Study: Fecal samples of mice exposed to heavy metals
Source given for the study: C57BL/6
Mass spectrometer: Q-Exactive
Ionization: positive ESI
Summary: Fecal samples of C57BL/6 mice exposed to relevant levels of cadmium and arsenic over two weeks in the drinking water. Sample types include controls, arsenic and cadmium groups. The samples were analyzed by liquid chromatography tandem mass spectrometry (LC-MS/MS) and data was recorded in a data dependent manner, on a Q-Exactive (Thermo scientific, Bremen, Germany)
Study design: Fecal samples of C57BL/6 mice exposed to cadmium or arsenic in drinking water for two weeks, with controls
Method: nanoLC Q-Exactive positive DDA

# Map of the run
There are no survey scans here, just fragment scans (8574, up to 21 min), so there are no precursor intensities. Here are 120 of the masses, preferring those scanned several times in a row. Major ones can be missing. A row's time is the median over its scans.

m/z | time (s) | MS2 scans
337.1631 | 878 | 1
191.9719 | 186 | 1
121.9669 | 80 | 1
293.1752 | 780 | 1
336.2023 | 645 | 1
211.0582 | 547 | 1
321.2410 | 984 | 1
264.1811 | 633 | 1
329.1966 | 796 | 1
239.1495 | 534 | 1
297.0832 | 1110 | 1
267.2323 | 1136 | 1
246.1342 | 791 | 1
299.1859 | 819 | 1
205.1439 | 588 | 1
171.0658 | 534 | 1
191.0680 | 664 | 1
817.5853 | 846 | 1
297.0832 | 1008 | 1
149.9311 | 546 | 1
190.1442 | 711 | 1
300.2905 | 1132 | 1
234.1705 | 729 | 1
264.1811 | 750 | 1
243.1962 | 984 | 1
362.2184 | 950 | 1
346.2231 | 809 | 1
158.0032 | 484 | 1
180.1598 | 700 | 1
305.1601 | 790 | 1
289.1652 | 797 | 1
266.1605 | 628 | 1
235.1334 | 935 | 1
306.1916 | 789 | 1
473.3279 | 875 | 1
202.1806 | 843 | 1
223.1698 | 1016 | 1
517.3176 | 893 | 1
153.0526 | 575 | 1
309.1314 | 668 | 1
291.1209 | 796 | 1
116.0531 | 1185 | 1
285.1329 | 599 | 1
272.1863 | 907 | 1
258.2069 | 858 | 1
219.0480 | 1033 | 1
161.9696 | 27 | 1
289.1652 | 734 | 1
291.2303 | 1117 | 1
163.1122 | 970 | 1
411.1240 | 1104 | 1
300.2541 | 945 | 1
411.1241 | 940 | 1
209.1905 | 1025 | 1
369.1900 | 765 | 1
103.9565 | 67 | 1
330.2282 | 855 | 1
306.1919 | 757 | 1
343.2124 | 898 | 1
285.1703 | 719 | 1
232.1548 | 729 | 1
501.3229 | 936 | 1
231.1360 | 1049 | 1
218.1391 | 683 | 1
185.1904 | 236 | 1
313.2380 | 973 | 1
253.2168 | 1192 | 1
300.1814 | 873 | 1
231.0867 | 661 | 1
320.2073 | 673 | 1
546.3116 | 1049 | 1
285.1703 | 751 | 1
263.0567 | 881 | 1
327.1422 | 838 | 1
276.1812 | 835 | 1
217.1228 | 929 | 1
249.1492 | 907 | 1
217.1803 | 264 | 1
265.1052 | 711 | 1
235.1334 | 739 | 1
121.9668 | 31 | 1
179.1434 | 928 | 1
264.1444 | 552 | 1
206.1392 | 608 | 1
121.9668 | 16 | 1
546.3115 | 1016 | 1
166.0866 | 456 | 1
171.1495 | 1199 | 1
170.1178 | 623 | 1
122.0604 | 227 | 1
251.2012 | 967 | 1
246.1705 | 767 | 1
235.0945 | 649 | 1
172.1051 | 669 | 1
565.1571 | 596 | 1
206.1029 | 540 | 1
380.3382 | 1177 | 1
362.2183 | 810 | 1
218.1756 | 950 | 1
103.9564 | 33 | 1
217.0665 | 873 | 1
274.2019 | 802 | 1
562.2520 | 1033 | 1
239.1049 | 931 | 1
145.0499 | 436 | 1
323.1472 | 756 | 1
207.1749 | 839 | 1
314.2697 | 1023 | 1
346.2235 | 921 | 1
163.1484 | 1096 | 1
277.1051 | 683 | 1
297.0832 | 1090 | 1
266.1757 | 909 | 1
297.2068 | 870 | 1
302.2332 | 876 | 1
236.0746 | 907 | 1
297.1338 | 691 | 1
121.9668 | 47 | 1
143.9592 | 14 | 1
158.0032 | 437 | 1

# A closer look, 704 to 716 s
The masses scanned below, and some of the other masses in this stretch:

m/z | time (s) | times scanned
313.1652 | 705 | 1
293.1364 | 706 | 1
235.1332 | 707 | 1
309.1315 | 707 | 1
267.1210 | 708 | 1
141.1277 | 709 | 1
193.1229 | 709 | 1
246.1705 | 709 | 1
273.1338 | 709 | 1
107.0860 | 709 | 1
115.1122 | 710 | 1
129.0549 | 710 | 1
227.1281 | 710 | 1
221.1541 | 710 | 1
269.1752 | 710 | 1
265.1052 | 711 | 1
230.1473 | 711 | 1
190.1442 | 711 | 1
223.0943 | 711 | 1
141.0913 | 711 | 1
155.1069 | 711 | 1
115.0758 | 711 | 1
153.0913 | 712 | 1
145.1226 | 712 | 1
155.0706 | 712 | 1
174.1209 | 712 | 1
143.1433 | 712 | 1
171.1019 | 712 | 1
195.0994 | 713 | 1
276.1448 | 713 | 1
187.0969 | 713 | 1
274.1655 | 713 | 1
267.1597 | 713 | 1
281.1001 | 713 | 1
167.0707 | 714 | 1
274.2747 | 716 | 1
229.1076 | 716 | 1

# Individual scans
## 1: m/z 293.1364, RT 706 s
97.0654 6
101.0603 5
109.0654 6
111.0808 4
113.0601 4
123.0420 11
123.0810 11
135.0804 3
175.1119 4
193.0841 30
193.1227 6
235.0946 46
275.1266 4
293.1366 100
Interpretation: Ion C14H22NaO5+, likely [M+Na]+ of C14H22O5; structure open.
Fragment ions: 293.1366 C14H22NaO5+ (precursor); 275.1266 C14H20NaO4+ (H2O lost); 235.0946 C11H16NaO4+ (C3H6O lost); 193.1227 C12H17O2+; 193.0841 C9H14NaO3+; 175.1119 C12H15O+; 135.0804 C9H11O+; 123.0810 C8H11O+; 123.0420 C5H8NaO2+; 113.0601 C6H9O2+; 111.0808 C7H11O+; 109.0654 C7H9O+; 101.0603 C5H9O2+; 97.0654 C6H9O+

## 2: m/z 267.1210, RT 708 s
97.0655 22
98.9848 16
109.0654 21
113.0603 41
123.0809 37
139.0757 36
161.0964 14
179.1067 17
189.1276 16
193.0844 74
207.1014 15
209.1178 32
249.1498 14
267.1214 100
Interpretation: Ion formula probably C12H20NaO5+.
Fragment ions: 267.1214 C12H20NaO5+ (precursor); 209.1178 C12H17O3+; 207.1014 C10H16NaO3+ (C2H4O2 lost); 193.0844 C9H14NaO3+ (C3H6O2 lost); 161.0964 C11H13O+; 139.0757 C8H11O2+; 123.0809 C8H11O+; 113.0603 C6H9O2+; 109.0654 C7H9O+; 97.0655 C6H9O+

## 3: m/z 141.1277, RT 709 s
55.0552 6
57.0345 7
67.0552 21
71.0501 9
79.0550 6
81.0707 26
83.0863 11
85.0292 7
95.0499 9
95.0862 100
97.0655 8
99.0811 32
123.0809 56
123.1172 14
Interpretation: Ion C9H17O+, likely [M+H]+ of C9H16O; structure open.
Fragment ions: 123.1172 C9H15+ (H2O lost); 99.0811 C6H11O+ (C3H6 lost); 97.0655 C6H9O+ (C3H8 lost); 95.0862 C7H11+ (C2H6O lost); 83.0863 C6H11+ (C3H6O lost); 81.0707 C6H9+ (C3H8O lost); 79.0550 C6H7+; 71.0501 C4H7O+ (C5H10 lost); 67.0552 C5H7+ (C4H10O lost); 57.0345 C3H5O+ (C6H12 lost); 55.0552 C4H7+ (C5H10O lost)

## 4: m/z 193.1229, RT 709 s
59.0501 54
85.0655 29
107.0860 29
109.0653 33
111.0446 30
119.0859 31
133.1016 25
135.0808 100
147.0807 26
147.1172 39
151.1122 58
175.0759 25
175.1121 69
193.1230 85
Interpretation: Composition C12H17O2+; not identified further.
Fragment ions: 193.1230 C12H17O2+ (precursor); 175.1121 C12H15O+ (H2O lost); 151.1122 C10H15O+ (C2H2O lost); 147.1172 C11H15+ (CH2O2 lost); 147.0807 C10H11O+ (C2H6O lost); 135.0808 C9H11O+ (C3H6O lost); 133.1016 C10H13+ (C2H4O2 lost); 119.0859 C9H11+ (C3H6O2 lost); 111.0446 C6H7O2+ (C6H10 lost); 109.0653 C7H9O+ (C5H8O lost); 107.0860 C8H11+ (C4H6O2 lost); 85.0655 C5H9O+; 59.0501 C3H7O+

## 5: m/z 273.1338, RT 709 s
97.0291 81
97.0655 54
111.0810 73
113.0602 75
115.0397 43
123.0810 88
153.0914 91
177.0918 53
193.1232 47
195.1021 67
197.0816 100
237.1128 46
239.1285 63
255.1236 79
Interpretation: Ion C13H21O6+, likely [M+H]+ of C13H20O6; structure open.
Fragment ions: 255.1236 C13H19O5+ (H2O lost); 237.1128 C13H17O4+ (2 H2O lost); 197.0816 C10H13O4+ (C3H8O2 lost); 195.1021 C11H15O3+ (C2H6O3 lost); 193.1232 C12H17O2+ (CH4O4 lost); 177.0918 C11H13O2+; 153.0914 C9H13O2+; 123.0810 C8H11O+; 115.0397 C5H7O3+; 113.0602 C6H9O2+; 111.0810 C7H11O+; 97.0655 C6H9O+; 97.0291 C5H5O2+

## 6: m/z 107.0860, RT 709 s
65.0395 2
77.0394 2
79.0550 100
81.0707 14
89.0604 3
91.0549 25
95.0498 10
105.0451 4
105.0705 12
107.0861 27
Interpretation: Ion formula probably C8H11+.
Fragment ions: 107.0861 C8H11+ (precursor); 91.0549 C7H7+ (CH4 lost); 81.0707 C6H9+ (C2H2 lost); 79.0550 C6H7+ (C2H4 lost)

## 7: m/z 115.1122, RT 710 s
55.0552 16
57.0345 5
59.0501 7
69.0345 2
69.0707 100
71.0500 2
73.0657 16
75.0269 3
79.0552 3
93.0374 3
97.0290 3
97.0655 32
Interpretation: Ion C7H15O+, likely [M+H]+ of C7H14O; structure open. Likely class: Organooxygen compounds.
Fragment ions: 73.0657 C4H9O+ (C3H6 lost); 69.0707 C5H9+ (C2H6O lost); 59.0501 C3H7O+ (C4H8 lost); 57.0345 C3H5O+ (C4H10 lost); 55.0552 C4H7+ (C3H8O lost)

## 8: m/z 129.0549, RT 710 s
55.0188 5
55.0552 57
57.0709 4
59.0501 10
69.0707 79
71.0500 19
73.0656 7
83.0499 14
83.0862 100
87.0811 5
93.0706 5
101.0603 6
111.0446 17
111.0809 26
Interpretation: Composition C6H9O3+; not identified further.
Fragment ions: 111.0446 C6H7O2+ (H2O lost); 101.0603 C5H9O2+ (CO lost); 83.0499 C5H7O+ (CH2O2 lost); 73.0656 C4H9O+ (C2O2 lost); 71.0500 C4H7O+ (C2H2O2 lost); 59.0501 C3H7O+ (C3H2O2 lost); 57.0709 C4H9+ (C2O3 lost); 55.0552 C4H7+ (C2H2O3 lost); 55.0188 C3H3O+ (C3H6O2 lost)

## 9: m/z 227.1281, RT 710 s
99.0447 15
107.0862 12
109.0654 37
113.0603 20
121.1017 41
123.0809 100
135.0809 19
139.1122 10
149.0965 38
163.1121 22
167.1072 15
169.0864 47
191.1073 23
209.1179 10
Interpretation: Ion C12H19O4+, likely [M+H]+ of C12H18O4; structure open.
Fragment ions: 209.1179 C12H17O3+ (H2O lost); 191.1073 C12H15O2+ (2 H2O lost); 169.0864 C9H13O3+ (C3H6O lost); 167.1072 C10H15O2+ (C2H4O2 lost); 163.1121 C11H15O+ (CH2O2 + H2O lost); 149.0965 C10H13O+ (C2H6O3 lost); 139.1122 C9H15O+ (C3H4O3 lost); 135.0809 C9H11O+ (C3H8O3 lost); 123.0809 C8H11O+; 121.1017 C9H13+; 113.0603 C6H9O2+; 109.0654 C7H9O+; 107.0862 C8H11+; 99.0447 C5H7O2+

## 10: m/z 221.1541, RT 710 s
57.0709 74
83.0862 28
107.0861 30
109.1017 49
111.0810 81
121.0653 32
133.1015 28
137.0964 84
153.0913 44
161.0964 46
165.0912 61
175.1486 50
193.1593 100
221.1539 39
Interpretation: Composition C14H21O2+; not identified further.
Fragment ions: 221.1539 C14H21O2+ (precursor); 193.1593 C13H21O+ (CO lost); 175.1486 C13H19+ (CH2O2 lost); 165.0912 C10H13O2+ (C4H8 lost); 161.0964 C11H13O+ (C3H8O lost); 153.0913 C9H13O2+ (C5H8 lost); 137.0964 C9H13O+ (C5H8O lost); 133.1015 C10H13+ (C4H8O2 lost); 121.0653 C8H9O+; 111.0810 C7H11O+; 109.1017 C8H13+; 107.0861 C8H11+; 83.0862 C6H11+; 57.0709 C4H9+

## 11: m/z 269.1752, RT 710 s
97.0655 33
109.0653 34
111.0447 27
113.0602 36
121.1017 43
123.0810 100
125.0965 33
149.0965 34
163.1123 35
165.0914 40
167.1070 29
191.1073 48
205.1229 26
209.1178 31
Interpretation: Ion C15H25O4+, likely [M+H]+ of C15H24O4; structure open.
Fragment ions: 209.1178 C12H17O3+ (C3H8O lost); 205.1229 C13H17O2+; 191.1073 C12H15O2+; 167.1070 C10H15O2+; 165.0914 C10H13O2+; 163.1123 C11H15O+; 149.0965 C10H13O+; 125.0965 C8H13O+; 123.0810 C8H11O+; 121.1017 C9H13+; 113.0602 C6H9O2+; 111.0447 C6H7O2+; 109.0653 C7H9O+; 97.0655 C6H9O+

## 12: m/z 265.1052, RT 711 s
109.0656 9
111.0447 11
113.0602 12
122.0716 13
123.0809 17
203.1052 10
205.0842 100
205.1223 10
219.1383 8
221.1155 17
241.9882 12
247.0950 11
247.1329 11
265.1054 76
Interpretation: Ion C12H18NaO5+, likely [M+Na]+ of C12H18O5; structure open.
Fragment ions: 265.1054 C12H18NaO5+ (precursor); 247.0950 C12H16NaO4+ (H2O lost); 221.1155 C11H18NaO3+ (CO2 lost); 205.0842 C10H14NaO3+ (C2H4O2 lost); 203.1052 C11H16NaO2+ (CH2O3 lost); 123.0809 C8H11O+; 113.0602 C6H9O2+; 111.0447 C6H7O2+; 109.0656 C7H9O+

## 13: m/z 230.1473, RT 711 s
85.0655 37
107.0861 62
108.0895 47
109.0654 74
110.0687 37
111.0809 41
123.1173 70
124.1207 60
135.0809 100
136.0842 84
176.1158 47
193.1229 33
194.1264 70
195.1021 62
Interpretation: Ion C12H21O4+, likely [M+H]+ of C12H20O4; structure open. The selected precursor is its M+1 isotope peak.

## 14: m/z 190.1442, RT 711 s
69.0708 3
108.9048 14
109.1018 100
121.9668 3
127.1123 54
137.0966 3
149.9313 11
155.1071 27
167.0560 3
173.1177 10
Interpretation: Composition C9H20NO3+; not identified further.
Fragment ions: 173.1177 C9H17O3+ (NH3 lost); 155.1071 C9H15O2+ (H2O + NH3 lost); 127.1123 C8H15O+ (CH5NO2 lost); 109.1018 C8H13+

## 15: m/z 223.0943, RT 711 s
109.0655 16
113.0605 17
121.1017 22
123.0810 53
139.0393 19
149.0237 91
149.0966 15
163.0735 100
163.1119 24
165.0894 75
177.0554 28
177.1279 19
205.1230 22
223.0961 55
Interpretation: Ion formula probably C10H16NaO4+.
Fragment ions: 223.0961 C10H16NaO4+ (precursor); 165.0894 C8H14NaO2+ (C2H2O2 lost); 163.0735 C8H12NaO2+ (C2H4O2 lost); 149.0966 C10H13O+; 139.0393 C7H7O3+; 123.0810 C8H11O+; 121.1017 C9H13+; 113.0605 C6H9O2+; 109.0655 C7H9O+

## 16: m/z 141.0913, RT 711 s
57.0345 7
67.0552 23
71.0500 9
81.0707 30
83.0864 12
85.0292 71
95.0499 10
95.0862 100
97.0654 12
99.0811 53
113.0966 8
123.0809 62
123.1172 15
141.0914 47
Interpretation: Composition C8H13O2+; not identified further.
Fragment ions: 141.0914 C8H13O2+ (precursor); 123.0809 C8H11O+ (H2O lost); 113.0966 C7H13O+ (CO lost); 99.0811 C6H11O+ (C2H2O lost); 97.0654 C6H9O+ (C2H4O lost); 95.0862 C7H11+ (CH2O2 lost); 95.0499 C6H7O+ (C2H6O lost); 85.0292 C4H5O2+ (C4H8 lost); 83.0864 C6H11+ (C2H2O2 lost); 81.0707 C6H9+ (C2H4O2 lost); 71.0500 C4H7O+ (C4H6O lost); 67.0552 C5H7+ (C3H6O2 lost); 57.0345 C3H5O+ (C5H8O lost)

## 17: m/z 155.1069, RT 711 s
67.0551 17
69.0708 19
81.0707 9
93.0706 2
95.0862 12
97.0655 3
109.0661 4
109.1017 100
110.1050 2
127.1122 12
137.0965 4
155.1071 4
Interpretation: Composition C9H15O2+; not identified further.
Fragment ions: 155.1071 C9H15O2+ (precursor); 127.1122 C8H15O+ (CO lost); 109.1017 C8H13+ (CH2O2 lost); 109.0661 C7H9O+ (C2H6O lost); 95.0862 C7H11+ (C2H4O2 lost); 81.0707 C6H9+ (C3H6O2 lost); 69.0708 C5H9+ (C4H6O2 lost); 67.0551 C5H7+ (C4H8O2 lost)

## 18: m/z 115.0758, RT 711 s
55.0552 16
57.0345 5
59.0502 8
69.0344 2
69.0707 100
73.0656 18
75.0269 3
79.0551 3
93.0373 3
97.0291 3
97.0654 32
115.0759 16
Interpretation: Composition C6H11O2+; not identified further.
Fragment ions: 115.0759 C6H11O2+ (precursor); 97.0654 C6H9O+ (H2O lost); 73.0656 C4H9O+ (C2H2O lost); 69.0707 C5H9+ (CH2O2 lost); 59.0502 C3H7O+ (C3H4O lost); 57.0345 C3H5O+ (C3H6O lost); 55.0552 C4H7+ (C2H4O2 lost)

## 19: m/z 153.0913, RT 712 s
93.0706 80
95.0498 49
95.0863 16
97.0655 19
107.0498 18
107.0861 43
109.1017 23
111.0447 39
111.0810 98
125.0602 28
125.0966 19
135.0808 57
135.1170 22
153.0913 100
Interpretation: Composition C9H13O2+; not identified further.
Fragment ions: 153.0913 C9H13O2+ (precursor); 135.0808 C9H11O+ (H2O lost); 125.0966 C8H13O+ (CO lost); 125.0602 C7H9O2+ (C2H4 lost); 111.0810 C7H11O+ (C2H2O lost); 111.0447 C6H7O2+ (C3H6 lost); 109.1017 C8H13+ (CO2 lost); 107.0861 C8H11+ (CH2O2 lost); 107.0498 C7H7O+ (C2H6O lost); 97.0655 C6H9O+ (C3H4O lost); 95.0863 C7H11+ (C2H2O2 lost); 95.0498 C6H7O+ (C3H6O lost); 93.0706 C7H9+ (C2H4O2 lost)

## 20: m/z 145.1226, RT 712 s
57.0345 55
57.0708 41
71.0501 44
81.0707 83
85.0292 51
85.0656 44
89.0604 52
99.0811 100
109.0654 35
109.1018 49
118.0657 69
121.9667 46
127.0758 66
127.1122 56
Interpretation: Ion C8H17O2+, likely [M+H]+ of C8H16O2; structure open.
Fragment ions: 127.1122 C8H15O+ (H2O lost); 109.1018 C8H13+ (2 H2O lost); 99.0811 C6H11O+ (C2H6O lost); 85.0656 C5H9O+ (C3H8O lost); 81.0707 C6H9+; 71.0501 C4H7O+ (C4H10O lost); 57.0708 C4H9+ (C4H8O2 lost); 57.0345 C3H5O+ (C5H12O lost)

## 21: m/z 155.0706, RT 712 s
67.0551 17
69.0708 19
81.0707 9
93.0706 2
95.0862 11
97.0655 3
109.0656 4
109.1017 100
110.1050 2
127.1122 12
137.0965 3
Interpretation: Ion C8H11O3+, likely [M+H]+ of C8H10O3; structure open. Much of the strong signal is not assigned to this ion.

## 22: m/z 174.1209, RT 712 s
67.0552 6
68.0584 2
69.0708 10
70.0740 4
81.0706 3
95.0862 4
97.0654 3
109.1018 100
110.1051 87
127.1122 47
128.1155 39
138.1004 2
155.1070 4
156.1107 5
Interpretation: Ion C9H17O3+, likely [M+H]+ of C9H16O3; structure open. The selected precursor is its M+1 isotope peak.

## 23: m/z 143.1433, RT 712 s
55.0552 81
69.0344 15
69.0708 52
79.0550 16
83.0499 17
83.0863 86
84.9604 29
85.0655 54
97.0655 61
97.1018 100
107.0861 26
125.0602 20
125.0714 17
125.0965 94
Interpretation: Ion C9H19O+, likely [M+H]+ of C9H18O; structure open.
Fragment ions: 97.1018 C7H13+ (C2H6O lost); 85.0655 C5H9O+ (C4H10 lost); 83.0863 C6H11+ (C3H8O lost); 69.0708 C5H9+ (C4H10O lost); 55.0552 C4H7+ (C5H12O lost)

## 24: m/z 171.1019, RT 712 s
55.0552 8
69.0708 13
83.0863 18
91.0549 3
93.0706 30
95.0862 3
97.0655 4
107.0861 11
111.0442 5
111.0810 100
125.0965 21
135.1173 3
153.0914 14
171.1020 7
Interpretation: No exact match. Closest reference: 6-[(2Z)-pent-2-en-1-yl]oxan-2-one, CCC=CCC1CCCC(=O)O1 ([M+H]+ 169.1223), shifted by +1.9793 (+O -CH2). (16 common, 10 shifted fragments) Formula C9H14O3, [M+H]+. The formula is firmer than the structure.
Fragment ions: 171.1020 C9H15O3+ (precursor); 153.0914 C9H13O2+ (H2O lost); 125.0965 C8H13O+ (CH2O2 lost); 111.0810 C7H11O+ (C2H4O2 lost); 111.0442 C6H7O2+ (C3H8O lost); 107.0861 C8H11+ (CH2O2 + H2O lost); 97.0655 C6H9O+ (C3H6O2 lost); 95.0862 C7H11+ (C2H4O3 lost); 93.0706 C7H9+ (C2H6O3 lost); 91.0549 C7H7+; 83.0863 C6H11+ (C3H4O3 lost); 69.0708 C5H9+; 55.0552 C4H7+

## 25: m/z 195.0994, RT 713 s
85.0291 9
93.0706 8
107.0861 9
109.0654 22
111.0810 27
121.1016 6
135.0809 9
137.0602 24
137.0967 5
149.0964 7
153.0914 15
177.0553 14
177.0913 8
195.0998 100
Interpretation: Ion C9H16NaO3+, likely [M+Na]+ of C9H16O3; structure open. This ion alone may not settle the call.
Fragment ions: 195.0998 C9H16NaO3+ (precursor); 153.0914 C9H13O2+; 137.0967 C9H13O+; 135.0809 C9H11O+; 121.1016 C9H13+; 111.0810 C7H11O+ (C2H5NaO2 lost); 109.0654 C7H9O+; 107.0861 C8H11+; 93.0706 C7H9+; 85.0291 C4H5O2+

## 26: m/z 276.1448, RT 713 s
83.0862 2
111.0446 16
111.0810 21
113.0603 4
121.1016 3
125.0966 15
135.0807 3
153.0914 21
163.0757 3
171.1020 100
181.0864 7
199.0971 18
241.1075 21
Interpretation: Ion C12H22NO6+, likely [M+NH4]+ of C12H18O6; structure open.
Fragment ions: 241.1075 C12H17O5+ (H2O + NH3 lost); 199.0971 C10H15O4+ (C2H7NO2 lost); 181.0864 C10H13O3+; 171.1020 C9H15O3+; 153.0914 C9H13O2+; 125.0966 C8H13O+; 113.0603 C6H9O2+; 111.0810 C7H11O+; 111.0446 C6H7O2+

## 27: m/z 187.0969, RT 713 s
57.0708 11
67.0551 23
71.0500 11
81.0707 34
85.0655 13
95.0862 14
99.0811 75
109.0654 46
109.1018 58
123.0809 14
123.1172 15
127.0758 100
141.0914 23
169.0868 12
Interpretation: Ion C9H15O4+, likely [M+H]+ of C9H14O4; structure open.
Fragment ions: 169.0868 C9H13O3+ (H2O lost); 141.0914 C8H13O2+ (CH2O2 lost); 127.0758 C7H11O2+ (C2H4O2 lost); 123.0809 C8H11O+ (CH2O2 + H2O lost); 109.1018 C8H13+ (CH2O4 lost); 109.0654 C7H9O+ (C2H6O3 lost); 99.0811 C6H11O+ (C3H4O3 lost); 95.0862 C7H11+ (C2H4O4 lost); 85.0655 C5H9O+; 81.0707 C6H9+; 71.0500 C4H7O+; 67.0551 C5H7+; 57.0708 C4H9+

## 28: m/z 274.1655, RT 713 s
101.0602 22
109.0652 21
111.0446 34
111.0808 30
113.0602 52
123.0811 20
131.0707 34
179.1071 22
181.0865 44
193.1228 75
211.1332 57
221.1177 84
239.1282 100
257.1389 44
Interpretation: Composition C13H24NO5+; not identified further.
Fragment ions: 257.1389 C13H21O5+ (NH3 lost); 239.1282 C13H19O4+ (H2O + NH3 lost); 221.1177 C13H17O3+ (2 H2O + NH3 lost); 211.1332 C12H19O3+ (CH5NO2 lost); 193.1228 C12H17O2+; 181.0865 C10H13O3+; 179.1071 C11H15O2+; 131.0707 C6H11O3+; 123.0811 C8H11O+; 113.0602 C6H9O2+; 111.0808 C7H11O+; 111.0446 C6H7O2+; 109.0652 C7H9O+; 101.0602 C5H9O2+

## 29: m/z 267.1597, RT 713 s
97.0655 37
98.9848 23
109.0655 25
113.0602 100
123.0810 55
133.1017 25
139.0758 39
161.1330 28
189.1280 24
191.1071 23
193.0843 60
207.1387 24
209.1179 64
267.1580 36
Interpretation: Composition C15H23O4+; not identified further.
Fragment ions: 267.1580 C15H23O4+ (precursor); 209.1179 C12H17O3+ (C3H6O lost); 207.1387 C13H19O2+ (C2H4O2 lost); 191.1071 C12H15O2+ (C3H8O2 lost); 189.1280 C13H17O+ (C2H6O3 lost); 161.1330 C12H17+; 139.0758 C8H11O2+; 133.1017 C10H13+; 123.0810 C8H11O+; 113.0602 C6H9O2+; 109.0655 C7H9O+; 97.0655 C6H9O+

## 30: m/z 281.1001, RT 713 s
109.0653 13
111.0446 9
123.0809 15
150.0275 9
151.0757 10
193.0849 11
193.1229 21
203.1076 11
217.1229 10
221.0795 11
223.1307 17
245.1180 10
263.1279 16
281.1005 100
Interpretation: Comes out with scan 26, and the two masses fit one molecule, C12H18O6, as [M+NH4]+ there and [M+Na]+ here. The ion is then C12H18NaO6+.
Fragment ions: 281.1005 C12H18NaO6+ (precursor); 221.0795 C10H14NaO4+ (C2H4O2 lost); 193.0849 C9H14NaO3+ (C3H4O3 lost); 151.0757 C9H11O2+; 123.0809 C8H11O+; 111.0446 C6H7O2+; 109.0653 C7H9O+

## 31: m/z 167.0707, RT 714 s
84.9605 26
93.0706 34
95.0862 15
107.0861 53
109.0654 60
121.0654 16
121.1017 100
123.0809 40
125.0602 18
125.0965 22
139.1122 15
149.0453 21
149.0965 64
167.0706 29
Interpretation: Ion C9H11O3+, likely [M+H]+ of C9H10O3; structure open.
Fragment ions: 167.0706 C9H11O3+ (precursor); 125.0602 C7H9O2+ (C2H2O lost); 123.0809 C8H11O+ (CO2 lost); 121.0654 C8H9O+ (CH2O2 lost); 109.0654 C7H9O+ (C2H2O2 lost); 95.0862 C7H11+ (C2O3 lost); 93.0706 C7H9+ (C2H2O3 lost)
Possible structures for C9H10O3 [M+H]+ (probability): 3-phenyllactic acid, O=C(O)C(O)Cc1ccccc1: 5%; COC(C(=O)O)c1ccccc1: 5%; other: 90%

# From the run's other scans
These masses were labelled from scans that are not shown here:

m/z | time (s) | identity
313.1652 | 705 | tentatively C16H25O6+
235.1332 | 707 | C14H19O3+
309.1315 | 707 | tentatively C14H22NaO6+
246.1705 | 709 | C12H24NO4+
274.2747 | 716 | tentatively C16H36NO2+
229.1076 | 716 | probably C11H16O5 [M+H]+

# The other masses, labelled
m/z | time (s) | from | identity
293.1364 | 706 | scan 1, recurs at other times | probably C14H22O5 [M+Na]+ (perhaps background, or a peak's tail)
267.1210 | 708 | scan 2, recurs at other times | tentatively C12H20NaO5+ (perhaps background, or a peak's tail)
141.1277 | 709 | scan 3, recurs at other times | probably C9H16O [M+H]+ (perhaps background, or a peak's tail)
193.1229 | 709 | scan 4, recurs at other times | C12H17O2+ (perhaps background, or a peak's tail)
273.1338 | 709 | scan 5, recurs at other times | probably C13H20O6 [M+H]+ (perhaps background, or a peak's tail)
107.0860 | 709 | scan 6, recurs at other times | tentatively C8H11+ (perhaps background, or a peak's tail)
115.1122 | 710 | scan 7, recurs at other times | probably C7H14O [M+H]+ (perhaps background, or a peak's tail)
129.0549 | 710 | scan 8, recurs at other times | C6H9O3+ (perhaps background, or a peak's tail)
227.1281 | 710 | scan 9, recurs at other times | probably C12H18O4 [M+H]+ (perhaps background, or a peak's tail)
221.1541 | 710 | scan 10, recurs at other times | C14H21O2+ (perhaps background, or a peak's tail)
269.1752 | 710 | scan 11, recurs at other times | probably C15H24O4 [M+H]+ (perhaps background, or a peak's tail)
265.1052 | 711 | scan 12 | probably C12H18O5 [M+Na]+
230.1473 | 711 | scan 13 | perhaps an isotope peak of C12H21O4+
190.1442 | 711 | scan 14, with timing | probably [M+NH4]+ of the molecule that gives 195.0994 (C9H16O3)
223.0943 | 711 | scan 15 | tentatively C10H16NaO4+
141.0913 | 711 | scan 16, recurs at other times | C8H13O2+ (perhaps background, or a peak's tail)
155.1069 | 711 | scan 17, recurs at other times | C9H15O2+ (perhaps background, or a peak's tail)
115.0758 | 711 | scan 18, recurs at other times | C6H11O2+ (perhaps background, or a peak's tail)
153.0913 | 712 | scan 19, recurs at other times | C9H13O2+ (perhaps background, or a peak's tail)
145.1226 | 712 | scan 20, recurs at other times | probably C8H16O2 [M+H]+ (perhaps background, or a peak's tail)
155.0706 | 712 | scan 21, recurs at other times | probably C8H10O3 [M+H]+ (the spectrum may be mixed) (perhaps background, or a peak's tail)
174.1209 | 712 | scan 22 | perhaps an isotope peak of C9H17O3+
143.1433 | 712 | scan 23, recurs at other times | probably C9H18O [M+H]+ (perhaps background, or a peak's tail)
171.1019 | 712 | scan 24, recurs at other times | probably C9H14O3 [M+H]+ (perhaps background, or a peak's tail)
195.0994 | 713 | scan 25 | probably C9H16O3 [M+Na]+
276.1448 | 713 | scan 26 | probably C12H18O6 [M+NH4]+
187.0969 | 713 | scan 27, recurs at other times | probably C9H14O4 [M+H]+ (perhaps background, or a peak's tail)
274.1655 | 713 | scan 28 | C13H24NO5+
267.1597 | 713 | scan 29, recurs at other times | C15H23O4+ (perhaps background, or a peak's tail)
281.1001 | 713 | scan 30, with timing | probably [M+Na]+ of the molecule that gives 276.1448 (C12H18O6)
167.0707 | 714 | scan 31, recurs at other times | probably C9H10O3 [M+H]+ (perhaps background, or a peak's tail)

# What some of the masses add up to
- At 713 s, 2 masses probably come from one molecule, C9H16O3: 195.0994 [M+Na]+ and 190.1442 [M+NH4]+.
- At 713 s, 2 masses probably come from one molecule, C12H18O6: 276.1448 [M+NH4]+ and 281.1001 [M+Na]+.